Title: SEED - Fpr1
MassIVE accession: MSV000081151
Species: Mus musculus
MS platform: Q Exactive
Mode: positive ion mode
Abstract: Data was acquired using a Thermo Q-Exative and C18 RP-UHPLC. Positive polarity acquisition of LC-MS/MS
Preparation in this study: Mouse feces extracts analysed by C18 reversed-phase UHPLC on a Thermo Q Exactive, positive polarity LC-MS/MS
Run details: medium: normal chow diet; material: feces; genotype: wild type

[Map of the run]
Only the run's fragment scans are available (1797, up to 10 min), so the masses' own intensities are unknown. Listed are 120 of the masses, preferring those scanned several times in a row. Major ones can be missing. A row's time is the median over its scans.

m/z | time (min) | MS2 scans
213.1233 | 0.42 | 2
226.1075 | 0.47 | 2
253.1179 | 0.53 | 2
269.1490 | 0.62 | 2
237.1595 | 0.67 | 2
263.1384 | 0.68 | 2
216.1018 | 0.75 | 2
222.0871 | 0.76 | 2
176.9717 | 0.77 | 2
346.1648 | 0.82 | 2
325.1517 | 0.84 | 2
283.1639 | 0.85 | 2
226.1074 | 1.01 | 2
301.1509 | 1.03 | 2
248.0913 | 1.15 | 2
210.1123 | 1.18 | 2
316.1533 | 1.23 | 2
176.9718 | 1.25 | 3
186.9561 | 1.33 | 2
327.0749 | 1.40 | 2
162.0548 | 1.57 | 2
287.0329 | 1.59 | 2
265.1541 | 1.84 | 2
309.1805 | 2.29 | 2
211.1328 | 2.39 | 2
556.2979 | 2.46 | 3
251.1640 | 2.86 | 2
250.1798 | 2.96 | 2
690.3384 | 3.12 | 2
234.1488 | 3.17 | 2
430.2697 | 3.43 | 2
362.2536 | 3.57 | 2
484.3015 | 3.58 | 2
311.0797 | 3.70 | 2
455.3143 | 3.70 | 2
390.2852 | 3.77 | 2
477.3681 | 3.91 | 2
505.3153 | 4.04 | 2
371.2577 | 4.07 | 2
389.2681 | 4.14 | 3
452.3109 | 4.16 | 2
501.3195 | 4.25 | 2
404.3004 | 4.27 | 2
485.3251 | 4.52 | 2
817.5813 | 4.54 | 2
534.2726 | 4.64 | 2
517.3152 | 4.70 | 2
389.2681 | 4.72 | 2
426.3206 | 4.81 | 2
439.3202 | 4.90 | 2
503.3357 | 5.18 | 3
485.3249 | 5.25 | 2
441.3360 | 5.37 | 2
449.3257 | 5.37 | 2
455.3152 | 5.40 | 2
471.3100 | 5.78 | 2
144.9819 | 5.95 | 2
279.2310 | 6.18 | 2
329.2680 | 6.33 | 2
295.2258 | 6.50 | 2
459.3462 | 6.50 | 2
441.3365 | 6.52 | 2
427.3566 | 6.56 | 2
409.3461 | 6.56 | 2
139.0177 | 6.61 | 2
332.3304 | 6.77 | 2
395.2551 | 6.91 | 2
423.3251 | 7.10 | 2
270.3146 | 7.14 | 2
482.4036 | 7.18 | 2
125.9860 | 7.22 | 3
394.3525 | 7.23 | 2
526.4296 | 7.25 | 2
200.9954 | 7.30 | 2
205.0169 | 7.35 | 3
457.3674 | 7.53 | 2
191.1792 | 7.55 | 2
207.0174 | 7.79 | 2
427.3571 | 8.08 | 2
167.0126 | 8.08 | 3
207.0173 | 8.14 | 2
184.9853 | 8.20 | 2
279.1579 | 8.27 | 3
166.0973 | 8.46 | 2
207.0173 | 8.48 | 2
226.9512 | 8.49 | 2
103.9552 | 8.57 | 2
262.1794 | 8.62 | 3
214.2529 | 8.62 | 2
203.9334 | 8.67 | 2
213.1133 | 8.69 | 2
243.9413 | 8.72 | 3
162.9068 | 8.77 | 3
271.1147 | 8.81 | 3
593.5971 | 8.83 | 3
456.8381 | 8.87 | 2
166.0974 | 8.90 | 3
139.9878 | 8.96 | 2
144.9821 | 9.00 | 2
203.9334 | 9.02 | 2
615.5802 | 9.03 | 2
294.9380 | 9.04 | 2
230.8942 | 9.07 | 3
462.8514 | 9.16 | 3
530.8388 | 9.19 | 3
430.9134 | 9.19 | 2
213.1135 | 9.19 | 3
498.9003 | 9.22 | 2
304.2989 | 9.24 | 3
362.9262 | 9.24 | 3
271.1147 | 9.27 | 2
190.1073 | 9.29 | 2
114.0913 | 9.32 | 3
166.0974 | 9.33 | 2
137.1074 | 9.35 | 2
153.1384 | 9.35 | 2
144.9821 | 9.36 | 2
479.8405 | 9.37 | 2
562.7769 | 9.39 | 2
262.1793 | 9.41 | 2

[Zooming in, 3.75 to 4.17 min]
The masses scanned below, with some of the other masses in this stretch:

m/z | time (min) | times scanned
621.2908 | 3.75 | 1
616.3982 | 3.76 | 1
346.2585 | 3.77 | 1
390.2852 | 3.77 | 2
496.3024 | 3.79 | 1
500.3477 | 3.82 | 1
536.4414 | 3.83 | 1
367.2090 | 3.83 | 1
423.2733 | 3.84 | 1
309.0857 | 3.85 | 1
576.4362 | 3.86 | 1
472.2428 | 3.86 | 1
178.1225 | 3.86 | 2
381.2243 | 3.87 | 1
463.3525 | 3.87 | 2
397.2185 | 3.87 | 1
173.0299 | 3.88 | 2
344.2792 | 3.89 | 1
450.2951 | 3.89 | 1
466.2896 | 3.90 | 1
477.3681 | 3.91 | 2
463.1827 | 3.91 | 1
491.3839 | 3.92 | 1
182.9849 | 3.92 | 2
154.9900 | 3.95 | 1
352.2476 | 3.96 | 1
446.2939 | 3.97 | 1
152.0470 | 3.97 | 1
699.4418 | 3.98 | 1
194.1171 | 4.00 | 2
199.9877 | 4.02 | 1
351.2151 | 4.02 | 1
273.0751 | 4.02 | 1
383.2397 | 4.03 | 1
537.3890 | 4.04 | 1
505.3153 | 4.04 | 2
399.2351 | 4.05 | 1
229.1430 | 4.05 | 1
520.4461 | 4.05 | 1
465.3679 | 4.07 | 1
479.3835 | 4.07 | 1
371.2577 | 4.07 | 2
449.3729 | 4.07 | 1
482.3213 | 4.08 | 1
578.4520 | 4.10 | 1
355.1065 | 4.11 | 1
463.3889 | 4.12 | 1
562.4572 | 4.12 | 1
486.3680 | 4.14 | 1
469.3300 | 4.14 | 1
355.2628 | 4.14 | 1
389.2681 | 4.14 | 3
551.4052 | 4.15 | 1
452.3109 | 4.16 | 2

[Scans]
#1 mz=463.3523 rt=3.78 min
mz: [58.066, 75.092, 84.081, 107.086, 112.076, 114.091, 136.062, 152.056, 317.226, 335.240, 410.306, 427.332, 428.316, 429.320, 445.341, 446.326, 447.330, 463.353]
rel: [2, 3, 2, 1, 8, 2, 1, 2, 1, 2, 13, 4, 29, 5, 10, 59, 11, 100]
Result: Level 3: related to the [M+H]+ ion of 1,3-diaminopropane-CDCA, CC(CCC(=O)NCCCN)C1CCC2C3C(O)CC4CC(O)CCC4(C)C3CCC12C, with +O -H2 (+13.9793 Da). (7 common, 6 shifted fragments) That gives C27H46N2O4 ([M+H]+). Likely change: CH2 oxidized to a carbonyl. Treat the relationship as a lead only.
Assigned peaks: 58.066 C3H8N+; 75.092 C3H11N2+; 107.086 C8H11+; 112.076 C6H10NO+; 114.091 C6H12NO+; 410.306 C27H40NO2+ (2 H2O + NH3 lost); 427.332 C27H43N2O2+ (2 H2O lost); 428.316 C27H42NO3+ (H2O + NH3 lost); 445.341 C27H45N2O3+ (H2O lost); 446.326 C27H44NO4+ (NH3 lost); 463.353 C27H47N2O4+ (precursor)

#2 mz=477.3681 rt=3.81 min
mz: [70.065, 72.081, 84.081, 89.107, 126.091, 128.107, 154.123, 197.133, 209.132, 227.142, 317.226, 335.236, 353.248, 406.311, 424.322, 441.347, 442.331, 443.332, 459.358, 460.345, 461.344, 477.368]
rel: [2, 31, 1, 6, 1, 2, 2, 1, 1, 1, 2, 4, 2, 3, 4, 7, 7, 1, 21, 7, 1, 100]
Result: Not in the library, but it fragments like a known compound (CC(CCC(=O)NCCCCN)C1CCC2C3C(O)CC4CC(O)CCC4(C)C3CCC12C) offset by +13.9793 = +O -H2. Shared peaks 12, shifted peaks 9. So [M+H]+ of C28H48N2O4. The scaffold is a hypothesis.
Assigned peaks: 70.065 C4H8N+; 72.081 C4H10N+; 89.107 C4H13N2+; 126.091 C7H12NO+; 128.107 C7H14NO+; 154.123 C9H16NO+; 227.142 C16H19O+; 424.322 C28H42NO2+ (2 H2O + NH3 lost); 441.347 C28H45N2O2+ (2 H2O lost); 442.331 C28H44NO3+ (H2O + NH3 lost); 459.358 C28H47N2O3+ (H2O lost); 477.368 C28H49N2O4+ (precursor)

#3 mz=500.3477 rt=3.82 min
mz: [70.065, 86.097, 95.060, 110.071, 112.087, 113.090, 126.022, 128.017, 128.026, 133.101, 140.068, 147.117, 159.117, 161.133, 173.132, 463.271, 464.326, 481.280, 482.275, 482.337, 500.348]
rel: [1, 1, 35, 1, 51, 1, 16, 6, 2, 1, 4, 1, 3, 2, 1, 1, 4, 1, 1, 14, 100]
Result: Likely formula C29H45N3O4 ([M+H]+, ion C29H46N3O4+).
Structure candidates for C29H45N3O4 [M+H]+, most likely first: 0.13 CC(CCC(=O)NCCc1cnc[nH]1)C1CCC2C3C(=O)C(O)C4CC(O)CCC4(C)C3CCC12C (in silico); 0.87 none of these
Assigned peaks: 95.060 C5H7N2+; 112.087 C5H10N3+; 159.117 C12H15+; 464.326 C29H42N3O2+ (2 H2O lost); 482.337 C29H44N3O3+ (H2O lost); 500.348 C29H46N3O4+ (precursor)

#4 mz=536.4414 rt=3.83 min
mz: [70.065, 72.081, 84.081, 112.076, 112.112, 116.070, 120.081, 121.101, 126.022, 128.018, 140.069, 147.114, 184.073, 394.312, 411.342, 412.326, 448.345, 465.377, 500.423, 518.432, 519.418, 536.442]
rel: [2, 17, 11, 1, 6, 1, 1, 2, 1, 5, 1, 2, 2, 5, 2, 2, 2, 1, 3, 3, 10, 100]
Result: Composition C31H58N3O4+; not identified further.
Assigned peaks: 70.065 C4H8N+; 72.081 C4H10N+; 84.081 C5H10N+; 112.076 C6H10NO+; 112.112 C7H14N+; 116.070 C5H10NO2+; 120.081 C8H10N+; 121.101 C9H13+; 500.423 C31H54N3O2+ (2 H2O lost); 518.432 C31H56N3O3+ (H2O lost); 519.418 C31H55N2O4+ (NH3 lost); 536.442 C31H58N3O4+ (precursor)

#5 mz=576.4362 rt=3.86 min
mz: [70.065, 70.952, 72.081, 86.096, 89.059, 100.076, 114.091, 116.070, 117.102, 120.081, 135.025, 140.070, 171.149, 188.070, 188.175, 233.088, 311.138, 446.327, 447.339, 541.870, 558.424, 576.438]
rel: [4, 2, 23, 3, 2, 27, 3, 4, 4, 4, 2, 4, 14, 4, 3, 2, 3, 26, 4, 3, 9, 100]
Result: Likely formula C33H57N3O5 ([M+H]+, ion C33H58N3O5+). Likely class: Steroids and steroid derivatives.
Structure candidates for C33H57N3O5 [M+H]+, most likely first: 0.15 CC(=O)NCCCCNCCCNC(=O)CCC(C)C1CCC2C3C(O)CC4CC(O)CCC4(C)C3CC(=O)C12C (in silico); 0.07 CC(=O)NCCCNCCCCNC(=O)CCC(C)C1CCC2C3C(O)CC4CC(O)CCC4(C)C3CC(=O)C12C (in silico); 0.78 none of these
Assigned peaks: 70.065 C4H8N+; 72.081 C4H10N+; 86.096 C5H12N+; 100.076 C5H10NO+; 114.091 C6H12NO+; 116.070 C5H10NO2+; 117.102 C5H13N2O+; 120.081 C8H10N+; 140.070 C7H10NO2+; 171.149 C9H19N2O+; 188.070 C11H10NO2+; 188.175 C9H22N3O+; 311.138 C18H19N2O3+; 446.327 C27H44NO4+; 447.339 C30H43N2O+; 558.424 C33H56N3O4+ (H2O lost); 576.438 C33H58N3O5+ (precursor)

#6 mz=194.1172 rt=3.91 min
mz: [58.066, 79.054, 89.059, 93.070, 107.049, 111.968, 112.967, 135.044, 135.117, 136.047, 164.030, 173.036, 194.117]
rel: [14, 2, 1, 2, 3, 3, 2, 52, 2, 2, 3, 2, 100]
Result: Tentatively (4-carboxyphenyl)methyl-trimethylazanium, C[N+](C)(C)Cc1ccc(C(=O)O)cc1 (C11H16NO2, [M]+).
Structure candidates for C11H16NO2 [M]+, most likely first: 0.56 (4-carboxyphenyl)methyl-trimethylazanium, C[N+](C)(C)Cc1ccc(C(=O)O)cc1; 0.06 (3-carboxyphenyl)methyl-trimethylazanium, C[N+](C)(C)Cc1cccc(C(=O)O)c1; 0.38 none of these
Assigned peaks: 58.066 C3H8N+; 107.049 C7H7O+ (C4H9NO lost); 135.044 C8H7O2+ (C3H9N lost); 135.117 C10H15+ (CHNO2 lost); 194.117 C11H16NO2+ (precursor)

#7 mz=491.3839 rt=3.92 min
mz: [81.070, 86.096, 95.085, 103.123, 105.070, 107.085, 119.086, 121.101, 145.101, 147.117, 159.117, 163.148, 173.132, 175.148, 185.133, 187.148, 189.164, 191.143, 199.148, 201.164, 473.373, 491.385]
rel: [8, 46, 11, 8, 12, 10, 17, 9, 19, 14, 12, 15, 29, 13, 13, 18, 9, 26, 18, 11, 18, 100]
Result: Composition C29H51N2O4+; not identified further.
Structure candidates for C29H50N2O4 [M+H]+, most likely first: 0.07 CC(CCC(=O)NCCCCCN)C1CCC2C3C(O)CC4CC(O)CCC4(C)C3CC(=O)C12C (in silico); 0.03 CC(CCC(=O)NCCCCCN)C1CCC2C3C(=O)C(O)C4CC(O)CCC4(C)C3CCC12C (in silico); 0.03 CC(CCC(=O)NC(CCCN)C(=O)O)C1CCC2C3CCC4CC(O)CCC4(C)C3CCC12C (in silico); 0.87 none of these
Assigned peaks: 81.070 C6H9+; 86.096 C5H12N+; 95.085 C7H11+; 103.123 C5H15N2+; 105.070 C8H9+; 107.085 C8H11+; 119.086 C9H11+; 121.101 C9H13+; 145.101 C11H13+; 147.117 C11H15+; 159.117 C12H15+; 163.148 C12H19+; 173.132 C13H17+; 175.148 C13H19+; 185.133 C14H17+; 187.148 C14H19+; 189.164 C14H21+; 191.143 C13H19O+; 199.148 C15H19+; 201.164 C15H21+; 473.373 C29H49N2O3+ (H2O lost); 491.385 C29H51N2O4+ (precursor)

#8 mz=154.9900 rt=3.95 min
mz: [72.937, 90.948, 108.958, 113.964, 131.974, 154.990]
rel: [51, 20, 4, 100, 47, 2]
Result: Reads as inorganic or metal-containing ion.

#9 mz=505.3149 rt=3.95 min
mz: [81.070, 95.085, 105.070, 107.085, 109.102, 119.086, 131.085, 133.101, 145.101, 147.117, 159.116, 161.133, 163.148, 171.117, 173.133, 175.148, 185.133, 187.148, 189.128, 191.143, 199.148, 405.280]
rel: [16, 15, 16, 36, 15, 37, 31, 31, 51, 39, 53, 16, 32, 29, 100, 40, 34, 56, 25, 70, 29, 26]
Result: Small ions: 173.133 C13H17+, 171.117 C13H15+, 163.148 C12H19+, 161.133 C12H17+, 159.116 C12H15+, 147.117 C11H15+, 145.101 C11H13+, 133.101 C10H13+, 131.085 C10H11+, 119.086 C9H11+, 109.102 C8H13+, 107.085 C8H11+, 105.070 C8H9+, 95.085 C7H11+, 81.070 C6H9+.

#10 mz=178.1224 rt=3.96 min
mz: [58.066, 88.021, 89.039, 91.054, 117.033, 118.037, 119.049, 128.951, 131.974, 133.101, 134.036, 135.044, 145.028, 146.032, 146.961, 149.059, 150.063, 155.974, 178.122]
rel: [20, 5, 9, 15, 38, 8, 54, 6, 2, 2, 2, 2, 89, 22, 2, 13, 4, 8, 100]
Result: Likely formula C11H16NO ([M]+, ion C11H16NO+).

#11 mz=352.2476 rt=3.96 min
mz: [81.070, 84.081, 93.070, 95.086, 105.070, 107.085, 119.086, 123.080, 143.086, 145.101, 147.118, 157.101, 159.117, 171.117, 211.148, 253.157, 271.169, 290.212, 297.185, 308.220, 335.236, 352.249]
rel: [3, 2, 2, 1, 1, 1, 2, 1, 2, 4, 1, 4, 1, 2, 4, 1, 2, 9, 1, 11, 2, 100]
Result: Best ion formula, uncertain: C20H34NO4+.
Assigned peaks: 81.070 C6H9+; 93.070 C7H9+; 95.086 C7H11+; 105.070 C8H9+; 107.085 C8H11+; 119.086 C9H11+; 123.080 C8H11O+; 143.086 C11H11+; 145.101 C11H13+; 147.118 C11H15+; 157.101 C12H13+; 159.117 C12H15+; 171.117 C13H15+; 271.169 C18H23O2+; 290.212 C18H28NO2+ (C2H6O2 lost); 352.249 C20H34NO4+ (precursor)

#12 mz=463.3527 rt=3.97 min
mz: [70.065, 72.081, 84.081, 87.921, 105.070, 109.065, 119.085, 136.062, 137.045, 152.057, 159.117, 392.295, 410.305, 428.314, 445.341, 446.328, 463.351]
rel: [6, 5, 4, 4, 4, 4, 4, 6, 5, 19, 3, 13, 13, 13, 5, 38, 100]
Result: Best ion formula, uncertain: C27H47N2O4+.
Assigned peaks: 70.065 C4H8N+; 72.081 C4H10N+; 84.081 C5H10N+; 105.070 C8H9+; 109.065 C7H9O+; 119.085 C9H11+; 159.117 C12H15+; 392.295 C27H38NO+; 410.305 C27H40NO2+ (2 H2O + NH3 lost); 428.314 C27H42NO3+ (H2O + NH3 lost); 445.341 C27H45N2O3+ (H2O lost); 446.328 C27H44NO4+ (NH3 lost); 463.351 C27H47N2O4+ (precursor)

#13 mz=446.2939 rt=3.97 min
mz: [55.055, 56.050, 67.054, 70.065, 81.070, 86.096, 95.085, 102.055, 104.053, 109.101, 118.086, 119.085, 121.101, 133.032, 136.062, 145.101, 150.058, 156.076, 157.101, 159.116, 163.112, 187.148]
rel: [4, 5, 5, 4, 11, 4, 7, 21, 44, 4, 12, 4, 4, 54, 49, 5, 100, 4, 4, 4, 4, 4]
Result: Likely formula C23H43NO5S ([M+H]+, ion C23H44NO5S+).
Assigned peaks: 56.050 C3H6N+; 67.054 C5H7+; 81.070 C6H9+; 95.085 C7H11+; 102.055 C4H8NO2+; 104.053 C4H10NS+; 118.086 C5H12NO2+; 119.085 C9H11+; 121.101 C9H13+; 133.032 C5H9O2S+; 145.101 C11H13+; 150.058 C5H12NO2S+; 157.101 C12H13+

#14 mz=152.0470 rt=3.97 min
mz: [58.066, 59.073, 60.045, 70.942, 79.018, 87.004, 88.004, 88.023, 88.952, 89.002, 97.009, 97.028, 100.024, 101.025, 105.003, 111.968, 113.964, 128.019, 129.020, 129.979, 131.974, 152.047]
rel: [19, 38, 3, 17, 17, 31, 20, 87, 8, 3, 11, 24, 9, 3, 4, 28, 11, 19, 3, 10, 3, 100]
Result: Best ion formula, uncertain: C6H11KNO+. Another ion of the same compound would help confirm this. Some main peaks are unassigned, so the spectrum may be mixed.

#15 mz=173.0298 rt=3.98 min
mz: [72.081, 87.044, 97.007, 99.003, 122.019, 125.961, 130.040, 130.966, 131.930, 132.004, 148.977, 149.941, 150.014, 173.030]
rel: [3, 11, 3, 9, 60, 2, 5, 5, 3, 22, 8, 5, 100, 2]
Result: Reads as inorganic or metal-containing ion. This scan alone may not settle the call.

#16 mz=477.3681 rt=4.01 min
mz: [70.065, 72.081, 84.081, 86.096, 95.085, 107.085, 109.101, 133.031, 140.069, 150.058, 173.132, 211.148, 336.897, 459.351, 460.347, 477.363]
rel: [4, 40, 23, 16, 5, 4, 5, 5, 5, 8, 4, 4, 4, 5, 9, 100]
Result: Candidate ion formulas, none certain: C28H49N2O4+ 0.58. The first would be C28H48N2O4 as [M+H]+. Assuming C28H49N2O4+: fragments: 211.148 C16H19+, 173.132 C13H17+, 109.101 C8H13+, 107.085 C8H11+, 95.085 C7H11+, 86.096 C5H12N+, 84.081 C5H10N+, 72.081 C4H10N+, 70.065 C4H8N+.

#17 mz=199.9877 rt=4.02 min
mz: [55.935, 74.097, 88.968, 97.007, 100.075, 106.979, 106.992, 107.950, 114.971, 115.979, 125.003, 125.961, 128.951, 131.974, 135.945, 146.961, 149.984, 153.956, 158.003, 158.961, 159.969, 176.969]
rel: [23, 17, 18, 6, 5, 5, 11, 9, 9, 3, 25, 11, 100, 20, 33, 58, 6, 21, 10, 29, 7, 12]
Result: Reads as inorganic or metal-containing ion.

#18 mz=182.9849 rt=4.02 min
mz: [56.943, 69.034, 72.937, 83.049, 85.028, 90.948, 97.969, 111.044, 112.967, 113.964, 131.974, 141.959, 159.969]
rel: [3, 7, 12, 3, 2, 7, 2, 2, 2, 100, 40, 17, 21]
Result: Reads as inorganic or metal-containing ion.

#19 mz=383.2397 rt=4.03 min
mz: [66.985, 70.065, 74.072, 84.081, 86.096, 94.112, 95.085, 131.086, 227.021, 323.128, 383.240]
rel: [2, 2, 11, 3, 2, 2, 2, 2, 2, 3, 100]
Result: Small ions: 131.086 C10H11+, 95.085 C7H11+, 86.096 C5H12N+, 84.081 C5H10N+, 74.072 C2H8N3+, 70.065 C4H8N+. Often a marker: 86.096 (leucine or isoleucine immonium), 84.081 (lysine or pipecolate immonium), 70.065 (proline immonium); isomers are possible. Candidate ion formulas, none certain: C17H31N6O4+ 0.18.

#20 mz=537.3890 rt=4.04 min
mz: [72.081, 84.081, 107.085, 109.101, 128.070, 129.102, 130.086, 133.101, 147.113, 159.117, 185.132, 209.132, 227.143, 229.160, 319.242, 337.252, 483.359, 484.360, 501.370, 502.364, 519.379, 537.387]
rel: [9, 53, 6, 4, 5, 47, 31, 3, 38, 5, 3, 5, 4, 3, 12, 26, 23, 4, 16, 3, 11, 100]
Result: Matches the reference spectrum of Lys-CA. Formula C30H52N2O6, ion [M+H]+, structure CC(CCC(=O)NC(CCCCN)C(=O)O)C1CCC2C3C(O)CC4CC(O)CCC4(C)C3CC(O)C12C. Alternative with the same formula: Lys-bMCA (CC(CCC(=O)NC(CCCCN)C(=O)O)C1CCC2C3C(O)C(O)C4CC(O)CCC4(C)C3CCC12C).
Assigned peaks: 84.081 C5H10N+; 107.085 C8H11+; 109.101 C8H13+; 128.070 C6H10NO2+; 129.102 C6H13N2O+; 130.086 C6H12NO2+; 133.101 C10H13+; 147.113 C6H15N2O2+; 159.117 C12H15+; 185.132 C14H17+; 209.132 C16H17+; 227.143 C16H19O+; 483.359 C30H47N2O3+ (3 H2O lost); 501.370 C30H49N2O4+ (2 H2O lost); 519.379 C30H51N2O5+ (H2O lost); 537.387 C30H53N2O6+ (precursor)

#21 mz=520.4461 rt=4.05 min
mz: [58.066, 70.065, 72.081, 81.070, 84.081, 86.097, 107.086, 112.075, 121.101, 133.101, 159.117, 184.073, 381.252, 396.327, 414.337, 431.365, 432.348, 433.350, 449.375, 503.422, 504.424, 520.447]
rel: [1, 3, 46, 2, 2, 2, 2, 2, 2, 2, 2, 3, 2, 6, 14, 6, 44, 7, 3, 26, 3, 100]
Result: Likely formula C31H57N3O3 ([M+H]+, ion C31H58N3O3+).
Structure candidates for C31H57N3O3 [M+H]+, most likely first: 0.13 CC(CCC(=O)NCCCNCCCCN)C1CCC2C3CC(O)C4CC(O)CCC4(C)C3CCC12C (in silico); 0.06 CC(CCC(=O)NCCCCNCCCN)C1CCC2C3CCC4CC(O)CCC4(C)C3CC(O)C12C (in silico); 0.03 CC(CCC(=O)NCCCNCCCCN)C1CCC2C3C(O)CC4CC(O)CCC4(C)C3CCC12C (in silico); 0.78 none of these
Assigned peaks: 70.065 C4H8N+; 72.081 C4H10N+; 84.081 C5H10N+; 107.086 C8H11+; 431.365 C27H47N2O2+ (C4H11NO lost); 432.348 C27H46NO3+ (C4H12N2 lost); 449.375 C27H49N2O3+ (C4H9N lost); 503.422 C31H55N2O3+ (NH3 lost); 520.447 C31H58N3O3+ (precursor)

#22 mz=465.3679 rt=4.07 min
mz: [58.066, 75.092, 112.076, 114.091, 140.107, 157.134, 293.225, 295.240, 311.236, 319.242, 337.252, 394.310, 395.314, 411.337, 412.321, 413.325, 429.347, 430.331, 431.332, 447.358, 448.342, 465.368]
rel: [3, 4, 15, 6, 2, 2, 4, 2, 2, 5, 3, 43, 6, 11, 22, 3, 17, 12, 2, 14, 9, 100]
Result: Level 3: C27H48N2O4 | [M+H]+ | 1,3-diaminopropane-CA or isomer | C12(C)C(O)CC3C(C(O)CC4CC(O)CCC43C)C1CCC2C(C)CCC(=O)NCCCN.
Assigned peaks: 58.066 C3H8N+; 75.092 C3H11N2+; 112.076 C6H10NO+; 114.091 C6H12NO+; 140.107 C8H14NO+; 157.134 C8H17N2O+; 319.242 C24H31+; 337.252 C24H33O+; 394.310 C27H40NO+; 411.337 C27H43N2O+ (3 H2O lost); 412.321 C27H42NO2+ (2 H2O + NH3 lost); 430.331 C27H44NO3+ (H2O + NH3 lost); 448.342 C27H46NO4+ (NH3 lost); 465.368 C27H49N2O4+ (precursor)

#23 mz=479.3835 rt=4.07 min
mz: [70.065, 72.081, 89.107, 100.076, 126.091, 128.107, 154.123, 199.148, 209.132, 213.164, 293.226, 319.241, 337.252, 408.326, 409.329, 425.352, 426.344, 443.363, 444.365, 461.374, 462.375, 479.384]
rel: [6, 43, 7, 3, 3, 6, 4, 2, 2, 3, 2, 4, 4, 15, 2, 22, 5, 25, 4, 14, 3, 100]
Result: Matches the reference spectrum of Putrescine-CA. Formula C28H50N2O4, ion [M+H]+, structure OC1CC2C(C(O)CC3CC(O)CCC32C)C2CCC(C(C)CCC(=O)NCCCCN)C12C.
Assigned peaks: 72.081 C4H10N+ (*CCCCN); 89.107 C4H13N2+ (*NCCCCN); 100.076 C5H10NO+; 126.091 C7H12NO+; 128.107 C7H14NO+; 154.123 C9H16NO+; 199.148 C15H19+; 209.132 C16H17+; 213.164 C16H21+; 408.326 C28H42NO+; 425.352 C28H45N2O+ (3 H2O lost); 443.363 C28H47N2O2+ (2 H2O lost); 461.374 C28H49N2O3+ (H2O lost); 479.384 C28H51N2O4+ (precursor)

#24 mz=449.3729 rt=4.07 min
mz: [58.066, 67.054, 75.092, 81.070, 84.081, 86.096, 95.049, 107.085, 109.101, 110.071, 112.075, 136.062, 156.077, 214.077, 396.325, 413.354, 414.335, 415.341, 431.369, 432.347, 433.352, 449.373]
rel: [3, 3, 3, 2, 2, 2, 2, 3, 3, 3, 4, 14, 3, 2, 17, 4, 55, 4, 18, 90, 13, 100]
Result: Likely formula C27H48N2O3 ([M+H]+, ion C27H49N2O3+).
Structure candidates for C27H48N2O3 [M+H]+, most likely first: 0.11 CC(CCC(=O)NCCCN)C1CCC2C3CC(O)C4CC(O)CCC4(C)C3CCC12C (in silico); 0.09 CC(CCC(=O)NCCCN)C1CCC2C3CCC4CC(O)CCC4(C)C3CC(O)C12C (in silico); 0.80 none of these
Assigned peaks: 112.075 C6H10NO+; 396.325 C27H42NO+ (2 H2O + NH3 lost); 413.354 C27H45N2O+ (2 H2O lost); 414.335 C27H44NO2+ (H2O + NH3 lost); 432.347 C27H46NO3+ (NH3 lost); 449.373 C27H49N2O3+ (precursor)

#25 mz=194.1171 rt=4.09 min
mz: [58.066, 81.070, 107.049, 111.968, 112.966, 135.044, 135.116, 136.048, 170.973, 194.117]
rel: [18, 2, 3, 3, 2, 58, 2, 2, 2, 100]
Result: Tentatively (4-carboxyphenyl)methyl-trimethylazanium, C[N+](C)(C)Cc1ccc(C(=O)O)cc1 (C11H16NO2, [M]+).
Structure candidates for C11H16NO2 [M]+, most likely first: 0.57 (4-carboxyphenyl)methyl-trimethylazanium, C[N+](C)(C)Cc1ccc(C(=O)O)cc1; 0.06 (3-carboxyphenyl)methyl-trimethylazanium, C[N+](C)(C)Cc1cccc(C(=O)O)c1; 0.37 none of these
Assigned peaks: 58.066 C3H8N+; 107.049 C7H7O+ (C4H9NO lost); 135.044 C8H7O2+ (C3H9N lost); 194.117 C11H16NO2+ (precursor)

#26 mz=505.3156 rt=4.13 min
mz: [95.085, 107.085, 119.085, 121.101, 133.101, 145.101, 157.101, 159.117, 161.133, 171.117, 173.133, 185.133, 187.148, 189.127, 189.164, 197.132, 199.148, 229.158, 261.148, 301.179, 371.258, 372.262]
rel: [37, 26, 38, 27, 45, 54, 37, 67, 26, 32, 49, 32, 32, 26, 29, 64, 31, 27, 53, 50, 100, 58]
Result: Composition C29H45O7+; not identified further.
Structure candidates for C29H44O7 [M+H]+, most likely first: 0.05 COC(=O)CCC(C)C1CCC2C3C(OC(C)=O)CC4CC(OC(C)=O)CCC4(C)C3CC(=O)C12C; 0.04 COC(=O)CCC(C)C1CCC2C3C(OC(C)=O)CC4C(OC(C)=O)C(=O)CCC4(C)C3CCC12C; 0.04 COC(=O)CCC(C)C1CCC2C3CCC4CC(OC(C)=O)CCC4(C)C3C(=O)C(OC(C)=O)C12C; 0.87 none of these
Assigned peaks: 95.085 C7H11+; 107.085 C8H11+; 119.085 C9H11+; 121.101 C9H13+; 133.101 C10H13+; 145.101 C11H13+; 157.101 C12H13+; 159.117 C12H15+; 161.133 C12H17+; 171.117 C13H15+; 173.133 C13H17+; 185.133 C14H17+; 187.148 C14H19+; 189.127 C13H17O+; 189.164 C14H21+; 197.132 C15H17+; 199.148 C15H19+; 229.158 C16H21O+; 261.148 C16H21O3+; 301.179 C19H25O3+; 371.258 C24H35O3+

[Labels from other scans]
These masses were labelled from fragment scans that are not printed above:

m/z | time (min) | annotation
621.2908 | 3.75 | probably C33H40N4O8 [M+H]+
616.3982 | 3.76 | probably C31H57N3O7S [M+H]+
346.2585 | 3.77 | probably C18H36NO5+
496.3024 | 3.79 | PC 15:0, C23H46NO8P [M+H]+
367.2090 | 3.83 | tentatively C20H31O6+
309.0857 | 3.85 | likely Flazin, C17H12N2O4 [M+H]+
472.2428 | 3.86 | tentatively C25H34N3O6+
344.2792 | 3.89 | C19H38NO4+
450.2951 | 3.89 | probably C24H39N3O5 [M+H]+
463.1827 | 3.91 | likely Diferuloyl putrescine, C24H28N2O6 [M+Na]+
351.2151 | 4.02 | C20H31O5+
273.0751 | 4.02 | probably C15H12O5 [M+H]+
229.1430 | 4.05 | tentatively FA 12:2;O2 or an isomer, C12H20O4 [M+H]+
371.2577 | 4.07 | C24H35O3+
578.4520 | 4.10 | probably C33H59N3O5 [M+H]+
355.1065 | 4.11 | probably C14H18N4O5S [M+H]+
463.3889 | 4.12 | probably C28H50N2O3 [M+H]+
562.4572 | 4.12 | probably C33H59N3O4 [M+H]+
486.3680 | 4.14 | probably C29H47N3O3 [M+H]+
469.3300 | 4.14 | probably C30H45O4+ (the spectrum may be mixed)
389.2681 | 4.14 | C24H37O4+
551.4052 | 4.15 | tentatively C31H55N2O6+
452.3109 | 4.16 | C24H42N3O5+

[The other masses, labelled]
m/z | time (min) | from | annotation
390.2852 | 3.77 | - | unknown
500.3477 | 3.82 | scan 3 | probably C29H45N3O4 [M+H]+
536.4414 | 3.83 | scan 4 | C31H58N3O4+
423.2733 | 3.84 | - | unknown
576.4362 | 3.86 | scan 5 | probably C33H57N3O5 [M+H]+
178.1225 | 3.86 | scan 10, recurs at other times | probably C11H16NO [M]+ (perhaps background, or a peak's tail)
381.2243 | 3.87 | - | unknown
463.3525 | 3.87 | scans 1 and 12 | probably C27H46N2O4 [M+H]+
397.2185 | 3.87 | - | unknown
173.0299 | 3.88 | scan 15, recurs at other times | probably an inorganic or metal-containing ion (perhaps background, or a peak's tail)
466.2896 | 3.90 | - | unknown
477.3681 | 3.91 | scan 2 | probably C28H48N2O4 [M+H]+
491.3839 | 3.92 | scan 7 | C29H51N2O4+
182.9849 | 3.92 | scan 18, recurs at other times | probably an inorganic or metal-containing ion (perhaps background, or a peak's tail)
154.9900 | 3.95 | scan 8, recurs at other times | probably an inorganic or metal-containing ion (perhaps background, or a peak's tail)
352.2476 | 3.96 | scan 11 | tentatively C20H34NO4+
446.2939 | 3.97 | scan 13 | probably C23H43NO5S [M+H]+
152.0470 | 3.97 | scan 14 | tentatively C6H11KNO+ (the spectrum may be mixed)
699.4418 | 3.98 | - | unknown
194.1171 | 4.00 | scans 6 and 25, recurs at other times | tentatively (4-carboxyphenyl)methyl-trimethylazanium, C11H16NO2 [M]+, usually a lab contaminant (perhaps background, or a peak's tail)
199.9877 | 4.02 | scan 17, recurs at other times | probably an inorganic or metal-containing ion (perhaps background, or a peak's tail)
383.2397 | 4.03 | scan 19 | unknown
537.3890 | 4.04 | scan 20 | putatively Lys-CA or an isomer, C30H52N2O6 [M+H]+
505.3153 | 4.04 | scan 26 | C29H45O7+
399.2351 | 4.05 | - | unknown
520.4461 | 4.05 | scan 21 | probably C31H57N3O3 [M+H]+
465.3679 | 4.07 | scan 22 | tentatively 1,3-diaminopropane-CA or an isomer, C27H48N2O4 [M+H]+
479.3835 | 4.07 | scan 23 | putatively Putrescine-CA, C28H50N2O4 [M+H]+
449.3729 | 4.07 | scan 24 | probably C27H48N2O3 [M+H]+
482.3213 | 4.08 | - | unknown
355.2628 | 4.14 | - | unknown